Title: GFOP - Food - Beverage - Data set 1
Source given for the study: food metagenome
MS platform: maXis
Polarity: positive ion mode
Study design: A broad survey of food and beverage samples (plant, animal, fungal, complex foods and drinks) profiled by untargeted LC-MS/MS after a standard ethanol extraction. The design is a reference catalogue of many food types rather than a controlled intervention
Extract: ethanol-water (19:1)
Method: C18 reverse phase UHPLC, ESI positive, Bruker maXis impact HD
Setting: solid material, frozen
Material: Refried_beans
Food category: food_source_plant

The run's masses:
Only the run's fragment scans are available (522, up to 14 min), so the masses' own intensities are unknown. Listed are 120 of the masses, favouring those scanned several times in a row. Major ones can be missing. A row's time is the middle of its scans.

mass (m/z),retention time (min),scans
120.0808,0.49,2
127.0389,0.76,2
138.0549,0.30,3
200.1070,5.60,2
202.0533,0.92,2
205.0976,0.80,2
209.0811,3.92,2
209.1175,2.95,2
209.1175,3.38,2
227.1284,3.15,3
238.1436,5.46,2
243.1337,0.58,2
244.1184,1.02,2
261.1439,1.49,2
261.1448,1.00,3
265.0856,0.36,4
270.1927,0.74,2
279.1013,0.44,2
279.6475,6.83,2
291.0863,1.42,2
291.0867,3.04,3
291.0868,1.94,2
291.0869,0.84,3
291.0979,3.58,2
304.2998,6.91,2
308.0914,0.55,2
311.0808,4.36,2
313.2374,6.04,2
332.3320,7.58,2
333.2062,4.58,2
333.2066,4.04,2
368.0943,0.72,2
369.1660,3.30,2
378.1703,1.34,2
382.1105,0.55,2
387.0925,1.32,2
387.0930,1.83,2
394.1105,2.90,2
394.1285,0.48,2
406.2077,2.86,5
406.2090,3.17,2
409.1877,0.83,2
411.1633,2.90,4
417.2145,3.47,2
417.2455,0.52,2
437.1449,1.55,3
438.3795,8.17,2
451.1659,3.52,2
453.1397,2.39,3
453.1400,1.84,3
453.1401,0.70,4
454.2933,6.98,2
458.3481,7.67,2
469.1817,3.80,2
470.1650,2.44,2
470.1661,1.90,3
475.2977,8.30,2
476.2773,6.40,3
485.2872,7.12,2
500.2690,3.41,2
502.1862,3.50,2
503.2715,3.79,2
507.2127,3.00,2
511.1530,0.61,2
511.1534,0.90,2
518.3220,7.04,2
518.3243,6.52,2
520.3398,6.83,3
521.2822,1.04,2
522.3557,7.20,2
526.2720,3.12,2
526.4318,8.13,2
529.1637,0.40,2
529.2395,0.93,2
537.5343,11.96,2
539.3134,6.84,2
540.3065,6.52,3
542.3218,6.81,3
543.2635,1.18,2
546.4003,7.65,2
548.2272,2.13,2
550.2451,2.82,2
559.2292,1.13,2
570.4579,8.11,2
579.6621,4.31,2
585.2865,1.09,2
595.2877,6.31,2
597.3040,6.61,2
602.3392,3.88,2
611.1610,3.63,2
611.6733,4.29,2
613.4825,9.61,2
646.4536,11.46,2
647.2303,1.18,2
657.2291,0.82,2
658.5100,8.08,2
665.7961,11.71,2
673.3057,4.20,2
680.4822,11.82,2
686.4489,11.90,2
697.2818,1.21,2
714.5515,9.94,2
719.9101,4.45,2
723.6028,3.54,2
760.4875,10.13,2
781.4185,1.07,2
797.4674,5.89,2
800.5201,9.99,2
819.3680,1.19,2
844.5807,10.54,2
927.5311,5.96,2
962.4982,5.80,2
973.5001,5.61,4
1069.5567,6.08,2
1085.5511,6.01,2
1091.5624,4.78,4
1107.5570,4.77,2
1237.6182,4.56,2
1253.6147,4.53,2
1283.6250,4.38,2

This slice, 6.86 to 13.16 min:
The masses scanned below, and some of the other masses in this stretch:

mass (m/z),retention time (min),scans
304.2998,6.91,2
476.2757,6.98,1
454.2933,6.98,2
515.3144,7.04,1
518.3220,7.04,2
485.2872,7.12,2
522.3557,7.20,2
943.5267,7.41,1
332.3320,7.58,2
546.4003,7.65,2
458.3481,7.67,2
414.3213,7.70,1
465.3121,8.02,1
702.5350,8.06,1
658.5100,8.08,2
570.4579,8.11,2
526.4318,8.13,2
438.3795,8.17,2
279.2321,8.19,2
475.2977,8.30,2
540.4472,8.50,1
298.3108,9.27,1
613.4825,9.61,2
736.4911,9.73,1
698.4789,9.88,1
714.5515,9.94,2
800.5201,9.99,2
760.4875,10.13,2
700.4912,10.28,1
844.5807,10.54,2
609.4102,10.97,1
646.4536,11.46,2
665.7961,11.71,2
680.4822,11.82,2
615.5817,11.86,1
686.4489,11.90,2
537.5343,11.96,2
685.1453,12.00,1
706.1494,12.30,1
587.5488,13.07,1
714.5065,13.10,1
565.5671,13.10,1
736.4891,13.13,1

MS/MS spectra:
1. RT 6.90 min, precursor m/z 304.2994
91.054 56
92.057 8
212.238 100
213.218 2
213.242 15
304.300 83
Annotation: [M]+ of C21H38N: Benzododecinium, CCCCCCCCCCCC[N+](C)(C)Cc1ccccc1, or an isomer much like it. Confidence 0.97.
Fragment ions: 91.054 = C7H7+; 212.238 = C14H30N+ (loss of C7H8); 304.300 = C21H38N+ (precursor)

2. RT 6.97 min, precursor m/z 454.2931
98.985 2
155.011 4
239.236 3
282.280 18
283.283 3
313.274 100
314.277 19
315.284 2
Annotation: Lipid: LPE 16:0 (C21H44NO7P, [M+H]+).
Fragment ions: 155.011 = C3H8O5P+; 282.280 = C18H36NO+; 313.274 = C19H37O3+

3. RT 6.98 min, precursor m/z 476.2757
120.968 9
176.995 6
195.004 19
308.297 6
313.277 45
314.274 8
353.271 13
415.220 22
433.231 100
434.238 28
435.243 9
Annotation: Appears at about the same time as scan 2, and the two masses fit one molecule, C21H44NO7P, as [M+H]+ there and [M+Na]+ here. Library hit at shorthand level: LPE 16:0 | C21H44NO7P | [M+Na]+.
Fragment ions: 120.968 = C2H2O4P+; 195.004 = C3H9NaO6P+; 433.231 = C19H39NaO7P+ (loss of C2H5N)

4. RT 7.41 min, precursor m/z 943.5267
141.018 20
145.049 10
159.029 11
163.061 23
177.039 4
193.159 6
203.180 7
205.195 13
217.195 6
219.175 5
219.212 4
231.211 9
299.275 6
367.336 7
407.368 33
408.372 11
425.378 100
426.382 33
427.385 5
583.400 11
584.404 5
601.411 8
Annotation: Ion C48H79O18+, likely [M+H]+ of C48H78O18; structure open. Confidence 0.97.
Fragment ions: 141.018 = C6H5O4+; 159.029 = C6H7O5+; 163.061 = C6H11O5+; 177.039 = C6H9O6+; 193.159 = C13H21O+; 205.195 = C15H25+; 217.195 = C16H25+; 231.211 = C17H27+; 299.275 = C22H35+; 367.336 = C27H43+; 407.368 = C30H47+; 425.378 = C30H49O+; 583.400 = C36H55O6+; 601.411 = C36H57O7+

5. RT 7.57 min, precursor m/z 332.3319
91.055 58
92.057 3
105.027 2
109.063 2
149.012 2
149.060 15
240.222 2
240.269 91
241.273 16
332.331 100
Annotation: The ion is C23H42N+. Confidence 1.00. Likely class: Benzene and substituted derivatives.
Fragment ions: 91.055 = C7H7+; 240.269 = C16H34N+ (loss of C7H8); 332.331 = C23H42N+ (precursor)

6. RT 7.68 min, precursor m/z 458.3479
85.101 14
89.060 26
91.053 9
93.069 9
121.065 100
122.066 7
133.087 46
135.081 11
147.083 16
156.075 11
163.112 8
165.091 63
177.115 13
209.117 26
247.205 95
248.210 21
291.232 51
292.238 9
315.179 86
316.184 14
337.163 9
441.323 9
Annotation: Ion C25H48NO6+, likely [M+NH4]+ of C25H44O6; structure open. Confidence 0.96. Likely class: Benzene and substituted derivatives.
Fragment ions: 85.101 = C6H13+; 91.053 = C7H7+; 93.069 = C7H9+; 121.065 = C8H9O+; 135.081 = C9H11O+; 163.112 = C11H15O+; 165.091 = C10H13O2+; 209.117 = C12H17O3+; 247.205 = C17H27O+
Candidates for C25H44O6 [M+NH4]+, with the chance of each: CCCCCCC(C)(C)c1ccc(OCCOCCOCCOCCOCCO)cc1: 0.43; CCCCCCCCCc1ccc(OCCOCCOCCOCCOCCO)cc1: 0.11; CCCCCC(C)(CC)c1ccc(OCCOCCOCCOCCOCCO)cc1: 0.04; CCC(C)CCC(CC)c1ccc(OCCOCCOCCOCCOCCO)cc1: 0.04; other: 0.38

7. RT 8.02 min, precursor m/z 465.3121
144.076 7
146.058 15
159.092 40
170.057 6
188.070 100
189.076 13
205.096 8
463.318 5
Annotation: Ion C29H41N2O3+, likely [M+H]+ of C29H40N2O3; structure open. Confidence 0.99. Likely class: Carboxylic acids and derivatives.
Fragment ions: 159.092 = C10H11N2+; 188.070 = C11H10NO2+; 205.096 = C11H13N2O2+

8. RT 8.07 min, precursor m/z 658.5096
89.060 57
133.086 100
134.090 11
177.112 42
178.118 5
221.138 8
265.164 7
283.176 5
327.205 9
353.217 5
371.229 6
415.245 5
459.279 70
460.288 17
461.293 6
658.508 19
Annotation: Ion C33H72NO11+, likely [M+NH4]+ of C33H68O11; structure open. Confidence 0.91.
Fragment ions: 89.060 = C4H9O2+; 133.086 = C6H13O3+; 177.112 = C8H17O4+; 221.138 = C10H21O5+; 265.164 = C12H25O6+; 283.176 = C12H27O7+; 353.217 = C16H33O8+; 371.229 = C16H35O9+; 459.279 = C20H43O11+; 658.508 = C33H72NO11+ (precursor)
Candidates for C33H68O11 [M+NH4]+, with the chance of each: CCCCCCCCCCCC(C)OCCOCCOCCOCCOCCOCCOCCOCCOCCOCCO: 0.13; C13-Alcohol-10-ethoxylate, CCCCCCCCCCCCCOCCOCCOCCOCCOCCOCCOCCOCCOCCOCCO: 0.11; other: 0.76

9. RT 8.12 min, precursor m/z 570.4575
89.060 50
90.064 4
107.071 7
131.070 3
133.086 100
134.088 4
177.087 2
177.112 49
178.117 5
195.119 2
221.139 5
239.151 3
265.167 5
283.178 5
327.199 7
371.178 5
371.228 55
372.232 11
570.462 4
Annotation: Ion C29H64NO9+, likely [M+NH4]+ of C29H60O9; structure open. Confidence 0.94.
Fragment ions: 89.060 = C4H9O2+; 107.071 = C4H11O3+; 133.086 = C6H13O3+; 177.112 = C8H17O4+; 221.139 = C10H21O5+; 371.228 = C16H35O9+; 570.462 = C29H64NO9+ (precursor)
Candidates for C29H60O9 [M+NH4]+, with the chance of each: CCCCCCCCCCCC(C)OCCOCCOCCOCCOCCOCCOCCOCCO: 0.26; CCCCCCCCCCCCCOCCOCCOCCOCCOCCOCCOCCOCCO: 0.14; CCCCCCCCCCC(CC)OCCOCCOCCOCCOCCOCCOCCOCCO (in silico): 0.04; CCCCCCC(CCCCCC)OCCOCCOCCOCCOCCOCCOCCOCCO (in silico): 0.03; other: 0.53

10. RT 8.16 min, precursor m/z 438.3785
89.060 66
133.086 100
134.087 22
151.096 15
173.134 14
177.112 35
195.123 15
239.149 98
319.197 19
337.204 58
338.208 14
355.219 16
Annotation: Ion C23H52NO6+, likely [M+NH4]+ of C23H48O6; structure open. Confidence 0.95.
Fragment ions: 151.096 = C6H15O4+; 195.123 = C8H19O5+; 239.149 = C10H23O6+
Candidates for C23H48O6 [M+NH4]+, with the chance of each: 2-[2-[2-[2-(2-tridecoxyethoxy)ethoxy]ethoxy]ethoxy]ethanol, CCCCCCCCCCCCCOCCOCCOCCOCCOCCO: 0.14; CCCCCCCCCCCC(C)OCCOCCOCCOCCOCCO (in silico): 0.09; CCCCCCCC(CCCCC)OCCOCCOCCOCCOCCO: 0.03; other: 0.74

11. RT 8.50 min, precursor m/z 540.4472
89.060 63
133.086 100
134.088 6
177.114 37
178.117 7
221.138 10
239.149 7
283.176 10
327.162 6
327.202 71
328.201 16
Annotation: The ion is C28H62NO8+. Confidence 0.98.
Fragment ions: 239.149 = C10H23O6+; 283.176 = C12H27O7+; 327.202 = C14H31O8+

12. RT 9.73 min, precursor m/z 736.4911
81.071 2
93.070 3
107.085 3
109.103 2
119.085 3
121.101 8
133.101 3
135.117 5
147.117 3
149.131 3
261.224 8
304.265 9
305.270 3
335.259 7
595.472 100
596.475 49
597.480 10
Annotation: Fragments are those of a phosphatidylethanolamine. Mass fits PE 36:6, C41H70NO8P, as [M+H]+.
Fragment ions: 121.101 = C9H13+; 135.117 = C10H15+; 335.259 = C21H35O3+; 595.472 = C39H63O4+

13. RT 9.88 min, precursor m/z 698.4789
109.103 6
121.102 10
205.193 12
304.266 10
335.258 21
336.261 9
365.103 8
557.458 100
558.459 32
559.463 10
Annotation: Fragments are those of a phosphatidylethanolamine. Mass fits PE 33:4, C38H68NO8P, as [M+H]+.
Fragment ions: 121.102 = C9H13+; 335.258 = C21H35O3+; 557.458 = C36H61O4+

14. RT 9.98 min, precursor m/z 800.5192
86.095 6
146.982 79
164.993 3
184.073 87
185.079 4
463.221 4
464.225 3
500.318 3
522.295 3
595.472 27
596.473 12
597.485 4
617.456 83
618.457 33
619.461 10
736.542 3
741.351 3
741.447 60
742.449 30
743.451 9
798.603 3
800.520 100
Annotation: The ion is C44H76NNaO8P+. Confidence 0.98.
Fragment ions: 146.982 = C2H5NaO4P+; 463.221 = C23H37NaO6P+; 741.447 = C41H67NaO8P+ (loss of C3H9N); 800.520 = C44H76NNaO8P+ (precursor)

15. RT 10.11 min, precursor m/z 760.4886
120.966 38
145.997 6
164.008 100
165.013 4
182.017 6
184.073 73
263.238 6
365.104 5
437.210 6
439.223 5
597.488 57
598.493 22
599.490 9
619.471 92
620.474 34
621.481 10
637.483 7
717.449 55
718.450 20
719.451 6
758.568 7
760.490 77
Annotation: The ion is C41H72NNaO8P+. Confidence 0.98. Likely class: Glycerophospholipids.
Fragment ions: 164.008 = C2H8NNaO4P+; 263.238 = C18H31O+; 437.210 = C23H34O6P+; 597.488 = C39H65O4+; 717.449 = C39H67NaO8P+ (loss of C2H5N); 760.490 = C41H72NNaO8P+ (precursor)

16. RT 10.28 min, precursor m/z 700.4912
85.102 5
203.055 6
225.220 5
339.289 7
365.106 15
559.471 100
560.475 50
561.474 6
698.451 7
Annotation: [M+H]+ of PE 33:3, C38H70NO8P (rule-based lipid annotation). Only the total of carbons and double bonds is known.
Fragment ions: 339.289 = C21H39O3+; 559.471 = C36H63O4+

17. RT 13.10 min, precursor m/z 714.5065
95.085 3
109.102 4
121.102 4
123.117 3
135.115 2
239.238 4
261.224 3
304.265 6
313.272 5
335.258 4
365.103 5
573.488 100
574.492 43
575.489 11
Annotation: phosphatidylethanolamine; PE 34:3; C39H72NO8P; [M+H]+.
Fragment ions: 239.238 = C16H31O+; 304.265 = C20H34NO+; 573.488 = C37H65O4+

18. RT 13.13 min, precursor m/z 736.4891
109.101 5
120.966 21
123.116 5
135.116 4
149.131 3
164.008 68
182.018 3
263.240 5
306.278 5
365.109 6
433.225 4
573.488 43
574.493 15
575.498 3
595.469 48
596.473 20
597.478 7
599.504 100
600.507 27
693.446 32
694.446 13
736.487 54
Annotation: Elutes with scan 17, and together they fit one molecule, C39H72NO8P, as [M+H]+ there and [M+Na]+ here. So this ion is probably C39H72NNaO8P+.
Fragment ions: 109.101 = C8H13+; 123.116 = C9H15+; 164.008 = C2H8NNaO4P+; 306.278 = C20H36NO+; 573.488 = C37H65O4+; 595.469 = C37H64NaO4+; 693.446 = C37H67NaO8P+ (loss of C2H5N); 736.487 = C39H72NNaO8P+ (precursor)

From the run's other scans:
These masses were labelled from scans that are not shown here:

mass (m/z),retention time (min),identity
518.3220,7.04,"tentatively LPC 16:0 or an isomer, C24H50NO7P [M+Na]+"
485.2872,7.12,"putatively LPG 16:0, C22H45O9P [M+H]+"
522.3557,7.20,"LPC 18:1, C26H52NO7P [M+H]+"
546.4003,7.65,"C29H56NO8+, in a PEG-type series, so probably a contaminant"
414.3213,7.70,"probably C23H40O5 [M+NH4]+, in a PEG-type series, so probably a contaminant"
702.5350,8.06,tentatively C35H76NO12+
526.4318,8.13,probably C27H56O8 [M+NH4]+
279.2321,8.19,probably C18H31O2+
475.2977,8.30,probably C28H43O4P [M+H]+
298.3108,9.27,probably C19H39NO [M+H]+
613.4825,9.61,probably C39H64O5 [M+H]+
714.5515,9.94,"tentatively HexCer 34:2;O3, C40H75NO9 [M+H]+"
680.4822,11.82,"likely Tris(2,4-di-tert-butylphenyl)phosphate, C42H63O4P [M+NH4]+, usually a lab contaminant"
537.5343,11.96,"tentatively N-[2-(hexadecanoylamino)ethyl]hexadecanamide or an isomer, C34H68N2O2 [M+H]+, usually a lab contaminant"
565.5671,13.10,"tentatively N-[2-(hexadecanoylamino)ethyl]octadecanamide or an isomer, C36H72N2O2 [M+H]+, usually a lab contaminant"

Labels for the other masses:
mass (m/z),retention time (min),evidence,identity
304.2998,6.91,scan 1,"Benzododecinium or an isomer, C21H38N [M]+, usually a lab contaminant"
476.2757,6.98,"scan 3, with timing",probably [M+Na]+ of the molecule that gives 454.2933 (LPE 16:0)
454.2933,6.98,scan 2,"LPE 16:0, C21H44NO7P [M+H]+"
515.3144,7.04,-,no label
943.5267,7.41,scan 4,probably C48H78O18 [M+H]+
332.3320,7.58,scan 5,C23H42N+
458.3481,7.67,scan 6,"probably C25H44O6 [M+NH4]+, in a PEG-type series, so probably a contaminant"
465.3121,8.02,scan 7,probably C29H40N2O3 [M+H]+
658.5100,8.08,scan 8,probably C33H68O11 [M+NH4]+
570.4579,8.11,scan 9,probably C29H60O9 [M+NH4]+
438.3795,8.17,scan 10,probably C23H48O6 [M+NH4]+
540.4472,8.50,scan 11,C28H62NO8+
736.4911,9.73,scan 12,"PE 36:6, C41H70NO8P [M+H]+"
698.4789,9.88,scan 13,"PE 33:4, C38H68NO8P [M+H]+"
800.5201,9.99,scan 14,C44H76NNaO8P+
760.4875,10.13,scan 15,C41H72NNaO8P+
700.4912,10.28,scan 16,"PE 33:3, C38H70NO8P [M+H]+"
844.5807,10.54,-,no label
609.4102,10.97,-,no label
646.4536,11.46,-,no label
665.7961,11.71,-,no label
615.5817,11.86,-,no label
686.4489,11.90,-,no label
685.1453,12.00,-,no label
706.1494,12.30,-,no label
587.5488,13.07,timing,"probably [M+Na]+ of the molecule that gives 565.5671 (tentatively N-[2-(hexadecanoylamino)ethyl]octadecanamide or an isomer), usually a lab contaminant"
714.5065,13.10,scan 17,"PE 34:3, C39H72NO8P [M+H]+"
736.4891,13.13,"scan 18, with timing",probably [M+Na]+ of the molecule that gives 714.5065 (PE 34:3)

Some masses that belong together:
- At 6.98 min, 2 masses probably come from one molecule, LPE 16:0 (C21H44NO7P): 454.2933 [M+H]+ and 476.2757 [M+Na]+.
- At 13.10 min, 2 masses probably come from one molecule, PE 34:3 (C39H72NO8P): 714.5065 [M+H]+ and 736.4891 [M+Na]+.
- At 13.10 min, 2 masses probably come from one molecule, tentatively N-[2-(hexadecanoylamino)ethyl]octadecanamide or an isomer (C36H72N2O2), usually a lab contaminant: 565.5671 [M+H]+ and 587.5488 [M+Na]+.